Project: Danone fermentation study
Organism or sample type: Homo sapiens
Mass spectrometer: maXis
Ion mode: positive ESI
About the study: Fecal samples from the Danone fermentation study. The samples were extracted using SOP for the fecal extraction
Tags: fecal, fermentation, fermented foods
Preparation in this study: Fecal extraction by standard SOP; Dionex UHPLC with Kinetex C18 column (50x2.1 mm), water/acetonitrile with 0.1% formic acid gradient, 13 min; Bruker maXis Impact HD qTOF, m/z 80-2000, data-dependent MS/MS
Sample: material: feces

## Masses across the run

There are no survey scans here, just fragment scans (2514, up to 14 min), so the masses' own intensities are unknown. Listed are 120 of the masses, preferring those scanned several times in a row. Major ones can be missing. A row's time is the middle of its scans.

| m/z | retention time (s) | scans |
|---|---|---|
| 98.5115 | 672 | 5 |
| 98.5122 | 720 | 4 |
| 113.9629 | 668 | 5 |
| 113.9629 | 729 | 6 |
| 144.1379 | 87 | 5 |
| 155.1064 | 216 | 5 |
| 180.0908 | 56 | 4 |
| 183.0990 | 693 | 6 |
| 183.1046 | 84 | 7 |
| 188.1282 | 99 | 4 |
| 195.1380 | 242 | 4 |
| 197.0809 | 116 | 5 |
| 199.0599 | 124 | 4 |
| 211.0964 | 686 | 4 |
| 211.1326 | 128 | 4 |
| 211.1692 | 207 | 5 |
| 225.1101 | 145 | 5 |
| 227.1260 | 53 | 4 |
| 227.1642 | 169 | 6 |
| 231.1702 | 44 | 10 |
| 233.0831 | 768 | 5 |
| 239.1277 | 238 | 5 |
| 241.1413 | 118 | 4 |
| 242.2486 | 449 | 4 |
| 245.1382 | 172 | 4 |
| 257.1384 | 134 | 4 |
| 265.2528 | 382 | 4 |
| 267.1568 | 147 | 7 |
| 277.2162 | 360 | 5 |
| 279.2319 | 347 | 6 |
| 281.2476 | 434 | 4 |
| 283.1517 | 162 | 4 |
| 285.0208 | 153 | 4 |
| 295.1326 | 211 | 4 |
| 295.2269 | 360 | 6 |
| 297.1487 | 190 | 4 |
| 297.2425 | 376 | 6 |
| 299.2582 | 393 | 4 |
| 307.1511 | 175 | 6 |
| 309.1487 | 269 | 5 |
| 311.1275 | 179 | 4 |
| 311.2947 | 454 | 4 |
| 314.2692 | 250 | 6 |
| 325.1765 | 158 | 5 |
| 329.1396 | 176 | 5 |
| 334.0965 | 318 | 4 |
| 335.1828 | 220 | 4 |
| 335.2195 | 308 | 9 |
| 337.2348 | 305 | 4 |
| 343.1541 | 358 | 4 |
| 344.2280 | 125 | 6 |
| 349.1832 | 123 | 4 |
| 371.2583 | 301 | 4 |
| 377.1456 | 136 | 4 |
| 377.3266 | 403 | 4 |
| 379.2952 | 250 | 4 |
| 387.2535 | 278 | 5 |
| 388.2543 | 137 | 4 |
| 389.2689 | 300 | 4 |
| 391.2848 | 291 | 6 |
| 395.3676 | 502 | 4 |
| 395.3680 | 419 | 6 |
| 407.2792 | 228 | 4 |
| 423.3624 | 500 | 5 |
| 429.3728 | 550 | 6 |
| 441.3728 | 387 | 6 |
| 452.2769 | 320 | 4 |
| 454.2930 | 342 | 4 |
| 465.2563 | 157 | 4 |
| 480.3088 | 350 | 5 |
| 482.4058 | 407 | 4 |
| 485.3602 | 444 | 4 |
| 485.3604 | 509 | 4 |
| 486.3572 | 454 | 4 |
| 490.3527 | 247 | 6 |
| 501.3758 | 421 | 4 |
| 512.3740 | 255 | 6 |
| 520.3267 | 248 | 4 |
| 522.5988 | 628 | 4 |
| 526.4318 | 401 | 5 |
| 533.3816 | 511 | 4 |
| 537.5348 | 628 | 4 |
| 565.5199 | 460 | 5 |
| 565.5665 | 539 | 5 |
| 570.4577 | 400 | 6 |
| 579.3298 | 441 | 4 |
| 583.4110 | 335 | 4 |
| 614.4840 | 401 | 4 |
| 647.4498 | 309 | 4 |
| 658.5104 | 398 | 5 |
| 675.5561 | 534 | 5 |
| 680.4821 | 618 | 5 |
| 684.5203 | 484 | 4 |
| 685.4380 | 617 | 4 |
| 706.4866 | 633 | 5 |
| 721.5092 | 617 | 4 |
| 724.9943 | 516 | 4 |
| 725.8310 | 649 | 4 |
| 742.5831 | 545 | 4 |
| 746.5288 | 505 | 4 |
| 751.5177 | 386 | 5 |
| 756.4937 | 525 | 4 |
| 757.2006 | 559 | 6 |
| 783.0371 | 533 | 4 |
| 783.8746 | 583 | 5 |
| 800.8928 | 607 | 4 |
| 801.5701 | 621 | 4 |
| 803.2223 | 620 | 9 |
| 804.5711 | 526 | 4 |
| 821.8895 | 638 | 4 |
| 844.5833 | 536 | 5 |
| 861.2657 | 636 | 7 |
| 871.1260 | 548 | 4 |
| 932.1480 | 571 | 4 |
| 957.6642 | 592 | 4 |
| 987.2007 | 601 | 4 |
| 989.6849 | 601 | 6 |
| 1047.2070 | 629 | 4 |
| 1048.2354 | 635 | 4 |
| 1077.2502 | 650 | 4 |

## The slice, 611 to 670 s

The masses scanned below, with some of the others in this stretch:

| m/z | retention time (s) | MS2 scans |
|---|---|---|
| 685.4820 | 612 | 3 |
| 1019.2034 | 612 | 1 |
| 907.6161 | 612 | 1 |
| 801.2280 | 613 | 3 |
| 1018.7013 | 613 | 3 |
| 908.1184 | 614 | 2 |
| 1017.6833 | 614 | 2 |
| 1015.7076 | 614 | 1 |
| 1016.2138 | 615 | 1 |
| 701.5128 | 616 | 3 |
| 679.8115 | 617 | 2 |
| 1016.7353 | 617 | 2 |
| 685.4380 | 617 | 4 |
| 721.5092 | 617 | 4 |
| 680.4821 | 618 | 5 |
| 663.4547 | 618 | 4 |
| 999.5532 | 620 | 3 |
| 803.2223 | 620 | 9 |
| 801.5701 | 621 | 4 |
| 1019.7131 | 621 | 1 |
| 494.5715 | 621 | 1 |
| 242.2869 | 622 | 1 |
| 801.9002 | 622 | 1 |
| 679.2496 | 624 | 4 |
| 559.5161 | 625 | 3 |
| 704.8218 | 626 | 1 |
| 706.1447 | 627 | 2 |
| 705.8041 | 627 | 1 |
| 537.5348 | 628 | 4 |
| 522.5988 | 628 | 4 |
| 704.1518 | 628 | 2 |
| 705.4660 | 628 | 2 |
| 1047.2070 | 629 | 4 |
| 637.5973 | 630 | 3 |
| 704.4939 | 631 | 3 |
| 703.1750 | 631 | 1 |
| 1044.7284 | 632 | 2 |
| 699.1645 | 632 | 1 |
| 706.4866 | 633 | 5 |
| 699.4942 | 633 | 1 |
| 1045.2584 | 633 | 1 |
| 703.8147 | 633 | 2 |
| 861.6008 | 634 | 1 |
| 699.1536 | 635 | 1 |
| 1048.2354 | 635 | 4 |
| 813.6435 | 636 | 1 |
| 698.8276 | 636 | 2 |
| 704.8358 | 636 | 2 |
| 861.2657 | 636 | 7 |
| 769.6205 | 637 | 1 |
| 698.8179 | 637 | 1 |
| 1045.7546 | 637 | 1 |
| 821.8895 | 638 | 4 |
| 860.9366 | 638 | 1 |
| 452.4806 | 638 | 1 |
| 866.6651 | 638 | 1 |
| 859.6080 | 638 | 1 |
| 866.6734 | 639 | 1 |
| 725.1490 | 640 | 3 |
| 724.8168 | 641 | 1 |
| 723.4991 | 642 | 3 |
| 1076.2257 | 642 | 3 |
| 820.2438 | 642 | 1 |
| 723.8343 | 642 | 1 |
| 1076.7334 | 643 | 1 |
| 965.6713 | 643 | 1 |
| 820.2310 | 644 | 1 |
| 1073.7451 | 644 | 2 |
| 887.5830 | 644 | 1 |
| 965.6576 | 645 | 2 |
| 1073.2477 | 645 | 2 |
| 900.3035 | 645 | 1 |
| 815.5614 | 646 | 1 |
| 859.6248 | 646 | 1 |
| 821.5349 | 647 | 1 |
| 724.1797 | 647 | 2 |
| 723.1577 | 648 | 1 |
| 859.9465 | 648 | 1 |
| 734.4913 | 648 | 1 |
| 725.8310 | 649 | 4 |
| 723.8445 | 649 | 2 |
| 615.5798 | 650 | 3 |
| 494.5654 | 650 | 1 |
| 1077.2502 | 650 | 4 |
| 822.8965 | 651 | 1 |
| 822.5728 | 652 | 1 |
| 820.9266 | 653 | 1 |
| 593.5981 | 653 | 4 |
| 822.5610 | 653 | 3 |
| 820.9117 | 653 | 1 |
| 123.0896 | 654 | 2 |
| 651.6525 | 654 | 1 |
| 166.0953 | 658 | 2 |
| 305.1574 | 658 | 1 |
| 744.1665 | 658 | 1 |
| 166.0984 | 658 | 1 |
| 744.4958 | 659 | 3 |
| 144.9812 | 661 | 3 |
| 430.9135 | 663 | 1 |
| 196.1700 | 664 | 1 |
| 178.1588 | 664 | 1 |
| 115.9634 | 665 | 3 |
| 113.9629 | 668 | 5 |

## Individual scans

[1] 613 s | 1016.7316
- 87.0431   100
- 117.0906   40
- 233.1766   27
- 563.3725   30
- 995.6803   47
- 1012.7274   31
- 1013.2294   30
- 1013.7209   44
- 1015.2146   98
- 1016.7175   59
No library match. Formula: undetermined. By mass alone: 117.0906 C6H13O2+, 87.0431 C4H7O2+.

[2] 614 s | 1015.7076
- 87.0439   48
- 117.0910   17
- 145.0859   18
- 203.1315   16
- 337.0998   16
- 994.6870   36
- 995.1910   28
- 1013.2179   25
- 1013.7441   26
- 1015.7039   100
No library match. Formula: undetermined. By mass alone: 145.0859 C7H13O3+, 117.0910 C6H13O2+, 87.0439 C4H7O2+.

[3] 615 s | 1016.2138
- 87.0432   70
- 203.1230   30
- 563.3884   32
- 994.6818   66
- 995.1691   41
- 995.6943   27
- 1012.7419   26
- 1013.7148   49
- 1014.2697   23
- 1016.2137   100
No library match. Formula: undetermined. By mass alone: 87.0432 C4H7O2+.

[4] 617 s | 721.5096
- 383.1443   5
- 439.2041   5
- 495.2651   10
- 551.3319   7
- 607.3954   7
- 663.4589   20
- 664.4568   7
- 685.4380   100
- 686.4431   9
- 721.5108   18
Ion formula probably C44H70N2O4P+. This ion alone may not settle the call. Some main peaks are unassigned, so the spectrum may be mixed.

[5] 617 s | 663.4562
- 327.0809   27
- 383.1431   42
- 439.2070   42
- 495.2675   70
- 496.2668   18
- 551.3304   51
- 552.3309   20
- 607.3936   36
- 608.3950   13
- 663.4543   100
Ion formula probably C42H64O4P+. This scan alone may not settle the call.

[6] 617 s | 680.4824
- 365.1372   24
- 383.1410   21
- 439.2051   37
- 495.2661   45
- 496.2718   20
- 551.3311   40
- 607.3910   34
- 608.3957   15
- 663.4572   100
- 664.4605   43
Ion formula probably C42H67NO4P+.

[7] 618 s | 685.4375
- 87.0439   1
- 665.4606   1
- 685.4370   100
Ion formula probably C42H63NaO4P+. This ion alone may not settle the call.

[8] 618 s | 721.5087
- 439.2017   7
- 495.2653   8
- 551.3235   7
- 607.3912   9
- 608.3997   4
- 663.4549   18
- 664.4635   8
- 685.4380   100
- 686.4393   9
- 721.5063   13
Ion formula probably C44H70N2O4P+. This ion alone may not settle the call. Some main peaks are unassigned, so the spectrum may be mixed.

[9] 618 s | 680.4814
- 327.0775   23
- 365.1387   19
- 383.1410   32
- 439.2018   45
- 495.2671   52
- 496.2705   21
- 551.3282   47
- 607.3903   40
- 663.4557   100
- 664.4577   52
Ion formula probably C42H67NO4P+.

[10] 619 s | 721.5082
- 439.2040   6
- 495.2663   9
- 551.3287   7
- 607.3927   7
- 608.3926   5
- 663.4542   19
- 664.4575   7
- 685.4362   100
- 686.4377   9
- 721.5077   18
Ion formula probably C44H70N2O4P+. This ion alone may not settle the call. Some main peaks are unassigned, so the spectrum may be mixed.

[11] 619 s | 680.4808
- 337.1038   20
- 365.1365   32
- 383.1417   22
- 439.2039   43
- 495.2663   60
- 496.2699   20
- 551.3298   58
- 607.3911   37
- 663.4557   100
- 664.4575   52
Ion formula probably C42H67NO4P+.

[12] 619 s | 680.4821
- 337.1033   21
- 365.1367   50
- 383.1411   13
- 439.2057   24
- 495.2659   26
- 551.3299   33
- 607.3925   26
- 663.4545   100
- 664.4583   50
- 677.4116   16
Ion formula probably C42H67NO4P+. This scan alone may not settle the call.

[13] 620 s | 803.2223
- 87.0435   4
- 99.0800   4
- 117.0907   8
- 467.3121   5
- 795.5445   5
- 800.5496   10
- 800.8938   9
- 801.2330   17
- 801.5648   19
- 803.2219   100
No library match. Formula: undetermined. By mass alone: 117.0907 C6H13O2+, 99.0800 C6H11O+, 87.0435 C4H7O2+.

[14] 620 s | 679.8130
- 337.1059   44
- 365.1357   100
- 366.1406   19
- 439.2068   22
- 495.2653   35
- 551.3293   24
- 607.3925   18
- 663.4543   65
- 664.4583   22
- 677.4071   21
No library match. Formula: undetermined.

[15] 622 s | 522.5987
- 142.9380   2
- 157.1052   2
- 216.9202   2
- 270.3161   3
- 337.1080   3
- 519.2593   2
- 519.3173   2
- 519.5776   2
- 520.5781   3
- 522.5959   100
Ion formula probably C36H76N+. This scan alone may not settle the call.

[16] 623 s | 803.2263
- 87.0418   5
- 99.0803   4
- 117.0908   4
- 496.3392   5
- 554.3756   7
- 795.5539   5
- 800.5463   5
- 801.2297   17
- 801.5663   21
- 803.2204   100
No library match. Formula: undetermined. By mass alone: 117.0908 C6H13O2+, 99.0803 C6H11O+.

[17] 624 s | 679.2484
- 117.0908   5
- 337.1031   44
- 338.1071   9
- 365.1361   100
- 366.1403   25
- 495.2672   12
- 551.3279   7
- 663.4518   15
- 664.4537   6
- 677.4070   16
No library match. Candidate ion formulas, none certain: C27H43N4O14S+ 0.10. By mass alone: 117.0908 C6H13O2+.

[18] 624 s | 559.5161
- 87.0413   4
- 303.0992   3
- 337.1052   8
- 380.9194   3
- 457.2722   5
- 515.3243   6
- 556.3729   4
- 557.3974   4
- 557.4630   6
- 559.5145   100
Ion formula probably C34H68N2NaO2+. This ion alone may not settle the call.

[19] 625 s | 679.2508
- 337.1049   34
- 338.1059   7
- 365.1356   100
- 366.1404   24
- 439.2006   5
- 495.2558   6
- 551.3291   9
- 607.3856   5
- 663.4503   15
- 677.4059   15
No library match. Candidate ion formulas, none certain: C36H43N2O7S2+ 0.14.

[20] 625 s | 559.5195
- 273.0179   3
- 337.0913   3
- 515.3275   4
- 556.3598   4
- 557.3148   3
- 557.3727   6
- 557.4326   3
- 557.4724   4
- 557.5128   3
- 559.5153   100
Ion formula probably C34H68N2NaO2+. This ion alone may not settle the call.

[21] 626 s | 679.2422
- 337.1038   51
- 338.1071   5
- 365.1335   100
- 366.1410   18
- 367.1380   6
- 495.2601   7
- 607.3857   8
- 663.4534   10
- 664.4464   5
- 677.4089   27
Ion formula probably C35H35N8O5S+. This scan alone may not settle the call.
Peaks: 495.2601 C28H31N8O+
Possible structures for C35H34N8O5S [M+H]+ (probability): [C-]#[N+]C(=Cc1cc2c(s1)-c1ccc(N(C)CCOC(=O)NCc3ccc(COc4nc(N)nc5nc[nH]c45)cc3)cc1C2(C)C)C(=O)OC: 0.13; COC(=O)C(C#N)=Cc1cc2c(s1)-c1ccc(N(C)CCOC(=O)NCc3ccc(COc4nc(N)nc5nc[nH]c45)cc3)cc1C2(C)C: 0.08; not listed: 0.79

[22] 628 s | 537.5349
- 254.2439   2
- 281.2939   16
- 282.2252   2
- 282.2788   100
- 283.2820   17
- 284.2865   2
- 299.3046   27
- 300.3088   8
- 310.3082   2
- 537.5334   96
[M+H]+ of C34H68N2O2; a weak lead is N-[2-(hexadecanoylamino)ethyl]hexadecanamide, CCCCCCCCCCCCCCCC(=O)NCCNC(=O)CCCCCCCCCCCCCCC or something close to it. Likely class: Fatty Acyls.
Peaks: 281.2939 C18H37N2+; 282.2788 C18H36NO+; 299.3046 C18H39N2O+; 537.5334 precursor

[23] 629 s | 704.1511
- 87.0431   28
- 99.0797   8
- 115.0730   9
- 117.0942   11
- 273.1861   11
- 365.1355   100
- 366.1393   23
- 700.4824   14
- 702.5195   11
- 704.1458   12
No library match. Formula: undetermined. By mass alone: 99.0797 C6H11O+, 87.0431 C4H7O2+.

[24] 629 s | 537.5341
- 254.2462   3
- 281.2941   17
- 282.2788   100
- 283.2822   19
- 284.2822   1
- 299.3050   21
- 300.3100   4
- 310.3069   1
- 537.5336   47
[M+H]+ of C34H68N2O2; a weak lead is N-[2-(hexadecanoylamino)ethyl]hexadecanamide, CCCCCCCCCCCCCCCC(=O)NCCNC(=O)CCCCCCCCCCCCCCC or something close to it. Likely class: Fatty Acyls.
Peaks: 281.2941 C18H37N2+; 282.2788 C18H36NO+; 299.3050 C18H39N2O+; 537.5336 precursor

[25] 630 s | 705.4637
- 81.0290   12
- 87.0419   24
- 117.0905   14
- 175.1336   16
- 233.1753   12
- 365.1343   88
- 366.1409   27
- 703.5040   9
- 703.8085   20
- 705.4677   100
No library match. Formula: undetermined. By mass alone: 117.0905 C6H13O2+.

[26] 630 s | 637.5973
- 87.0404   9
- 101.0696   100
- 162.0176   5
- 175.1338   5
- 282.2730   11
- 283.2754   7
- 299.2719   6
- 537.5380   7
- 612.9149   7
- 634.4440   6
Likely inorganic or metal-containing ion. This scan alone may not settle the call.

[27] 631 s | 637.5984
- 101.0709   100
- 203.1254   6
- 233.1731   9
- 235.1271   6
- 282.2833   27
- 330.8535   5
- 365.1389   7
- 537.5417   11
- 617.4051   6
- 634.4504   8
Likely inorganic or metal-containing ion. This scan alone may not settle the call.

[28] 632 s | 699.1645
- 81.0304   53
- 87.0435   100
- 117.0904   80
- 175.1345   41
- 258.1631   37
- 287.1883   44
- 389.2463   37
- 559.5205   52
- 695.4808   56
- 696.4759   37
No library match. Formula: undetermined. By mass alone: 117.0904 C6H13O2+, 87.0435 C4H7O2+.

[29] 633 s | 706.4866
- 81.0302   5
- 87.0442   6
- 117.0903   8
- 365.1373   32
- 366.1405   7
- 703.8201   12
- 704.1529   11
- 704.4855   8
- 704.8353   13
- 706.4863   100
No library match. Formula: undetermined. By mass alone: 117.0903 C6H13O2+, 87.0442 C4H7O2+.

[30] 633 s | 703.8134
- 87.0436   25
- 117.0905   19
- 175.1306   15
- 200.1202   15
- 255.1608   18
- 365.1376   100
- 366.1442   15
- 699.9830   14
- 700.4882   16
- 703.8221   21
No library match. Formula: undetermined. By mass alone: 117.0905 C6H13O2+, 87.0436 C4H7O2+.

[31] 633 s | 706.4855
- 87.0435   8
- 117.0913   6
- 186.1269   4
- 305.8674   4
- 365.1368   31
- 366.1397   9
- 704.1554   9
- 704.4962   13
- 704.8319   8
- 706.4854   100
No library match. Formula: undetermined. By mass alone: 87.0435 C4H7O2+.

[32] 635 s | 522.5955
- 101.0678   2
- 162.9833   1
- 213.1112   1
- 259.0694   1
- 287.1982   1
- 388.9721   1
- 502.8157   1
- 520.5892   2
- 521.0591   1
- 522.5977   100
Ion formula probably C36H76N+. This scan alone may not settle the call.

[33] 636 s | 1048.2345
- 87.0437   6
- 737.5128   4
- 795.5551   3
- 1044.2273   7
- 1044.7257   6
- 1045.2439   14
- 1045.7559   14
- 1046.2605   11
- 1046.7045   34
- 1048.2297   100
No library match. Formula: undetermined. By mass alone: 87.0437 C4H7O2+.

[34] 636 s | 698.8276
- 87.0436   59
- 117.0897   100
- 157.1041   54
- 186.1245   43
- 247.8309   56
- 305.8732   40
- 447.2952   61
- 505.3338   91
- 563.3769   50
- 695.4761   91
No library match. Formula: undetermined. By mass alone: 87.0436 C4H7O2+.

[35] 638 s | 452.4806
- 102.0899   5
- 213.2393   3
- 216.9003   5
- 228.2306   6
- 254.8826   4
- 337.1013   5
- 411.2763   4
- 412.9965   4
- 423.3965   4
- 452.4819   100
Ion formula probably C30H62NO+. This scan alone may not settle the call.

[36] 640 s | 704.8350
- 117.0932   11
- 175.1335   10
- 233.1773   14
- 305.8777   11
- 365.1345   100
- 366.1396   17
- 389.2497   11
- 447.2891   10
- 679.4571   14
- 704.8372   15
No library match. Formula: undetermined.

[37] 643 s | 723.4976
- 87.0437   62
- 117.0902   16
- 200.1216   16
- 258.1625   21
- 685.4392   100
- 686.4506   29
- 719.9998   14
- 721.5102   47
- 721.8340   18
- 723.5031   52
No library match. Formula: undetermined. By mass alone: 117.0902 C6H13O2+, 87.0437 C4H7O2+.

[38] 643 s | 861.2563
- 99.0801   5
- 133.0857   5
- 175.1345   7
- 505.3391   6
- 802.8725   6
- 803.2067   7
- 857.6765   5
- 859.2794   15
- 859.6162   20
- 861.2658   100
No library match. Formula: undetermined. By mass alone: 133.0857 C6H13O3+, 99.0801 C6H11O+. Commonly read as 133.0857 (polyethylene glycol unit), though other structures fit.

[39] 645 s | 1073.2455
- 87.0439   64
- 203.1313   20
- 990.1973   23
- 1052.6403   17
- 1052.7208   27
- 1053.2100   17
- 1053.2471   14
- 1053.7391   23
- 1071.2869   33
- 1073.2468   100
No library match. Formula: undetermined. By mass alone: 87.0439 C4H7O2+.

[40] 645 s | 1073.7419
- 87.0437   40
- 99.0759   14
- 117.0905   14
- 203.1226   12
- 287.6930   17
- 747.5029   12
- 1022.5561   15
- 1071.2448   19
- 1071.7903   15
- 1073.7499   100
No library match. Formula: undetermined. By mass alone: 117.0905 C6H13O2+, 87.0437 C4H7O2+.

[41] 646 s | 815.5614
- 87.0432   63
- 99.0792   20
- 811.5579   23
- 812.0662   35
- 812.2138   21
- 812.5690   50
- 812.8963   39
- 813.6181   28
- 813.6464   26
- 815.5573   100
Ion formula probably C42H82NNaO10P+. What was isolated is the M+1 isotope of that ion.

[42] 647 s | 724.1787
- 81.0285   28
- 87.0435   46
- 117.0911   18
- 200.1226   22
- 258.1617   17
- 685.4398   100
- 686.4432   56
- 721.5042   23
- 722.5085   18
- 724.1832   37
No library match. Formula: undetermined. By mass alone: 117.0911 C6H13O2+, 87.0435 C4H7O2+.

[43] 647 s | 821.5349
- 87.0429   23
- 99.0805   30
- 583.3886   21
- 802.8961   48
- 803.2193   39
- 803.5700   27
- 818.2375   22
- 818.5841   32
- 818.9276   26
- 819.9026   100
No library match. Formula: undetermined. By mass alone: 99.0805 C6H11O+.

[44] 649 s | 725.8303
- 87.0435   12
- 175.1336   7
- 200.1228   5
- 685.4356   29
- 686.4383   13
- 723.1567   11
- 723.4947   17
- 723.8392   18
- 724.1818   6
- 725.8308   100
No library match. Formula: undetermined. By mass alone: 87.0435 C4H7O2+.

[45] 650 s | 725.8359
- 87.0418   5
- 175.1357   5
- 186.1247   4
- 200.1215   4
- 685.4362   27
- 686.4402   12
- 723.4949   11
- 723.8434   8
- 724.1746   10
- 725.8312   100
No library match. Formula: undetermined.

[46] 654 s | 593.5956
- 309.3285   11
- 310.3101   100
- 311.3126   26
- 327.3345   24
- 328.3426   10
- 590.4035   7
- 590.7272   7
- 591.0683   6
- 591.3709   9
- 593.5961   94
[M+H]+ of C38H76N2O2; a weak lead is CCCCCCCCCCCCCCCCCC(=O)NCCNC(=O)CCCCCCCCCCCCCCCCC or something close to it. This scan alone may not settle the call.
Peaks: 310.3101 C20H40NO+; 327.3345 C20H43N2O+; 593.5961 precursor

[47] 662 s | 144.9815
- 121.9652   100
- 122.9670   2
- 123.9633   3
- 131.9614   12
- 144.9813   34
Likely inorganic or metal-containing ion.

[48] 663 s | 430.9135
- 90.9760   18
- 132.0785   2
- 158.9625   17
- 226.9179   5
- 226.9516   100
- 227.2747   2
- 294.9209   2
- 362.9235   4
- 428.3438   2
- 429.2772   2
Likely salt cluster ion.

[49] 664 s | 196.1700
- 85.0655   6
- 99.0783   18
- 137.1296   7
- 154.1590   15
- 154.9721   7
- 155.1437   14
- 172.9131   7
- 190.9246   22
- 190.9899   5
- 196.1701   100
Ion formula C12H22NO+; adduct and structure open. This scan alone may not settle the call.

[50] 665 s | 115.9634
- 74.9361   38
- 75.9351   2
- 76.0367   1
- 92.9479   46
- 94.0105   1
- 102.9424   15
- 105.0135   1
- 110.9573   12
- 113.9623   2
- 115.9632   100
Likely inorganic or metal-containing ion.

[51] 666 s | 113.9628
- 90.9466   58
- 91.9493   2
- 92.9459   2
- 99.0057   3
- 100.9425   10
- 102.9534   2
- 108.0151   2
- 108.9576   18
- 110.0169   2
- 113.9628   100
Likely inorganic or metal-containing ion.

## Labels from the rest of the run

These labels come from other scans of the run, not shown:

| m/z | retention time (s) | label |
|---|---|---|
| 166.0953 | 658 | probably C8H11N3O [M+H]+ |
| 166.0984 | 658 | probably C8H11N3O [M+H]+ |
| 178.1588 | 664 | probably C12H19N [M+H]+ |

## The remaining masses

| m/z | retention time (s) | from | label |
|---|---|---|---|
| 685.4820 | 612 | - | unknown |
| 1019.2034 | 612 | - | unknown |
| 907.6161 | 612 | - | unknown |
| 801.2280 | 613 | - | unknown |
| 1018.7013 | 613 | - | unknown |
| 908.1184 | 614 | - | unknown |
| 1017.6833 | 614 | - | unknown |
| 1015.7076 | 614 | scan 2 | unknown |
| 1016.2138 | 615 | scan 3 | unknown |
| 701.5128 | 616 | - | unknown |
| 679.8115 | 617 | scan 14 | unknown |
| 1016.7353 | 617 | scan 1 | unknown |
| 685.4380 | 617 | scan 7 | tentatively C42H63NaO4P+ |
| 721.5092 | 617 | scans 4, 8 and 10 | tentatively C44H70N2O4P+ (the spectrum may be mixed) |
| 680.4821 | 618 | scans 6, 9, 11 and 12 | tentatively C42H67NO4P+ |
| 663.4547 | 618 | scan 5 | tentatively C42H64O4P+ |
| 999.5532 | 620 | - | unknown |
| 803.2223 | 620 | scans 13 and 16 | unknown |
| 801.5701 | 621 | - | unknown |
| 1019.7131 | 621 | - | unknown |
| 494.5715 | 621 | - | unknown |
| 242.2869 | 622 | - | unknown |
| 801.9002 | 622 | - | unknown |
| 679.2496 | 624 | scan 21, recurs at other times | tentatively C35H35N8O5S+ (perhaps background, or a peak's tail) |
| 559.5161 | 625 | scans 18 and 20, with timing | probably [M+Na]+ of the molecule that gives 537.5348 (tentatively N-[2-(hexadecanoylamino)ethyl]hexadecanamide or an isomer), usually a lab contaminant |
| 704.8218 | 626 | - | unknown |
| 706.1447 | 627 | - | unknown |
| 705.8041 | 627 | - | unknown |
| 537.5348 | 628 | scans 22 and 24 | tentatively N-[2-(hexadecanoylamino)ethyl]hexadecanamide or an isomer, C34H68N2O2 [M+H]+, usually a lab contaminant |
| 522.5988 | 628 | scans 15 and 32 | tentatively C36H76N+ |
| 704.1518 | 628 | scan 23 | unknown |
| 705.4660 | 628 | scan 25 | unknown |
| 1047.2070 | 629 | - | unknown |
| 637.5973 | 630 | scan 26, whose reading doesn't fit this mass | unknown |
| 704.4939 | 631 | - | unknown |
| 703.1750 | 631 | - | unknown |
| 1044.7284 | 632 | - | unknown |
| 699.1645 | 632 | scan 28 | unknown |
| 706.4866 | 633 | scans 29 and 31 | unknown |
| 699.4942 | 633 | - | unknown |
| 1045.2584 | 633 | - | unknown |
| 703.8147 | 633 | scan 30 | unknown |
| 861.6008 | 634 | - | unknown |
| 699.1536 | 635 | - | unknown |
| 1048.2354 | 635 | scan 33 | unknown |
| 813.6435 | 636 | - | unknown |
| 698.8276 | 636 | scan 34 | unknown |
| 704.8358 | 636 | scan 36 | unknown |
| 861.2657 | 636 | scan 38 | unknown |
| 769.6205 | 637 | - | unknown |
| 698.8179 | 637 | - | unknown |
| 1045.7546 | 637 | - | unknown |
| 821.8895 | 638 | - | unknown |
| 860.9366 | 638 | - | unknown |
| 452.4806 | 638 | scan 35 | tentatively C30H62NO+ |
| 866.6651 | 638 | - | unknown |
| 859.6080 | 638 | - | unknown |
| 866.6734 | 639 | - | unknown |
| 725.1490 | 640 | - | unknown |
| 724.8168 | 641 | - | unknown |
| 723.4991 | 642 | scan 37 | unknown |
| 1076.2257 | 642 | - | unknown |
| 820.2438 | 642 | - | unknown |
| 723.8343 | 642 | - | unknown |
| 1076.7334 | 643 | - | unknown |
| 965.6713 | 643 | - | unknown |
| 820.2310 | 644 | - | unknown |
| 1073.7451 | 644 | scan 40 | unknown |
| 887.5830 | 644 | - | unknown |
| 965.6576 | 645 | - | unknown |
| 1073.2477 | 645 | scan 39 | unknown |
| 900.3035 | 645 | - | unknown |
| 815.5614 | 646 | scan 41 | perhaps an isotope peak of C42H82NNaO10P+ |
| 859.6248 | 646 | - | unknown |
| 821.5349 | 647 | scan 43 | unknown |
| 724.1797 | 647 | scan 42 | unknown |
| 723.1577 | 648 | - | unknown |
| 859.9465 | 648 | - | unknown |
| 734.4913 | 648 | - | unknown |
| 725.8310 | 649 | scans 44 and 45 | unknown |
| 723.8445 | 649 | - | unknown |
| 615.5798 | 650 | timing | probably [M+Na]+ of the molecule that gives 593.5981 (C38H76N2O2), usually a lab contaminant |
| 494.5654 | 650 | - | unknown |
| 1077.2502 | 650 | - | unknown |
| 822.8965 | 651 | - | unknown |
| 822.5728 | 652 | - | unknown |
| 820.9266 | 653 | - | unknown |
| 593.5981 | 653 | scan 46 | tentatively CCCCCCCCCCCCCCCCCC(=O)NCCNC(=O)CCCCCCCCCCCCCCCCC or an isomer, C38H76N2O2 [M+H]+, usually a lab contaminant |
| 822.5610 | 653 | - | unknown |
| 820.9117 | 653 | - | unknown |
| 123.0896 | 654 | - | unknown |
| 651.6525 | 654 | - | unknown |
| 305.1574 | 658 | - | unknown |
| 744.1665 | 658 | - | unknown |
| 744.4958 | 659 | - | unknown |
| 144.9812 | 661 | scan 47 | probably an inorganic or metal-containing ion |
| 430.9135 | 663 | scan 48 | probably a salt cluster ion |
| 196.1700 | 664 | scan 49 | probably C12H22NO+ |
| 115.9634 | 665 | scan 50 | probably an inorganic or metal-containing ion |
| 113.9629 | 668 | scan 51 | probably an inorganic or metal-containing ion |

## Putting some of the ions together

- At 628 s, 2 masses probably come from one molecule, tentatively N-[2-(hexadecanoylamino)ethyl]hexadecanamide or an isomer (C34H68N2O2), usually a lab contaminant: 537.5348 [M+H]+ and 559.5161 [M+Na]+.
- At 653 s, 2 masses probably come from one molecule, tentatively CCCCCCCCCCCCCCCCCC(=O)NCCNC(=O)CCCCCCCCCCCCCCCCC or an isomer (C38H76N2O2), usually a lab contaminant: 593.5981 [M+H]+ and 615.5798 [M+Na]+.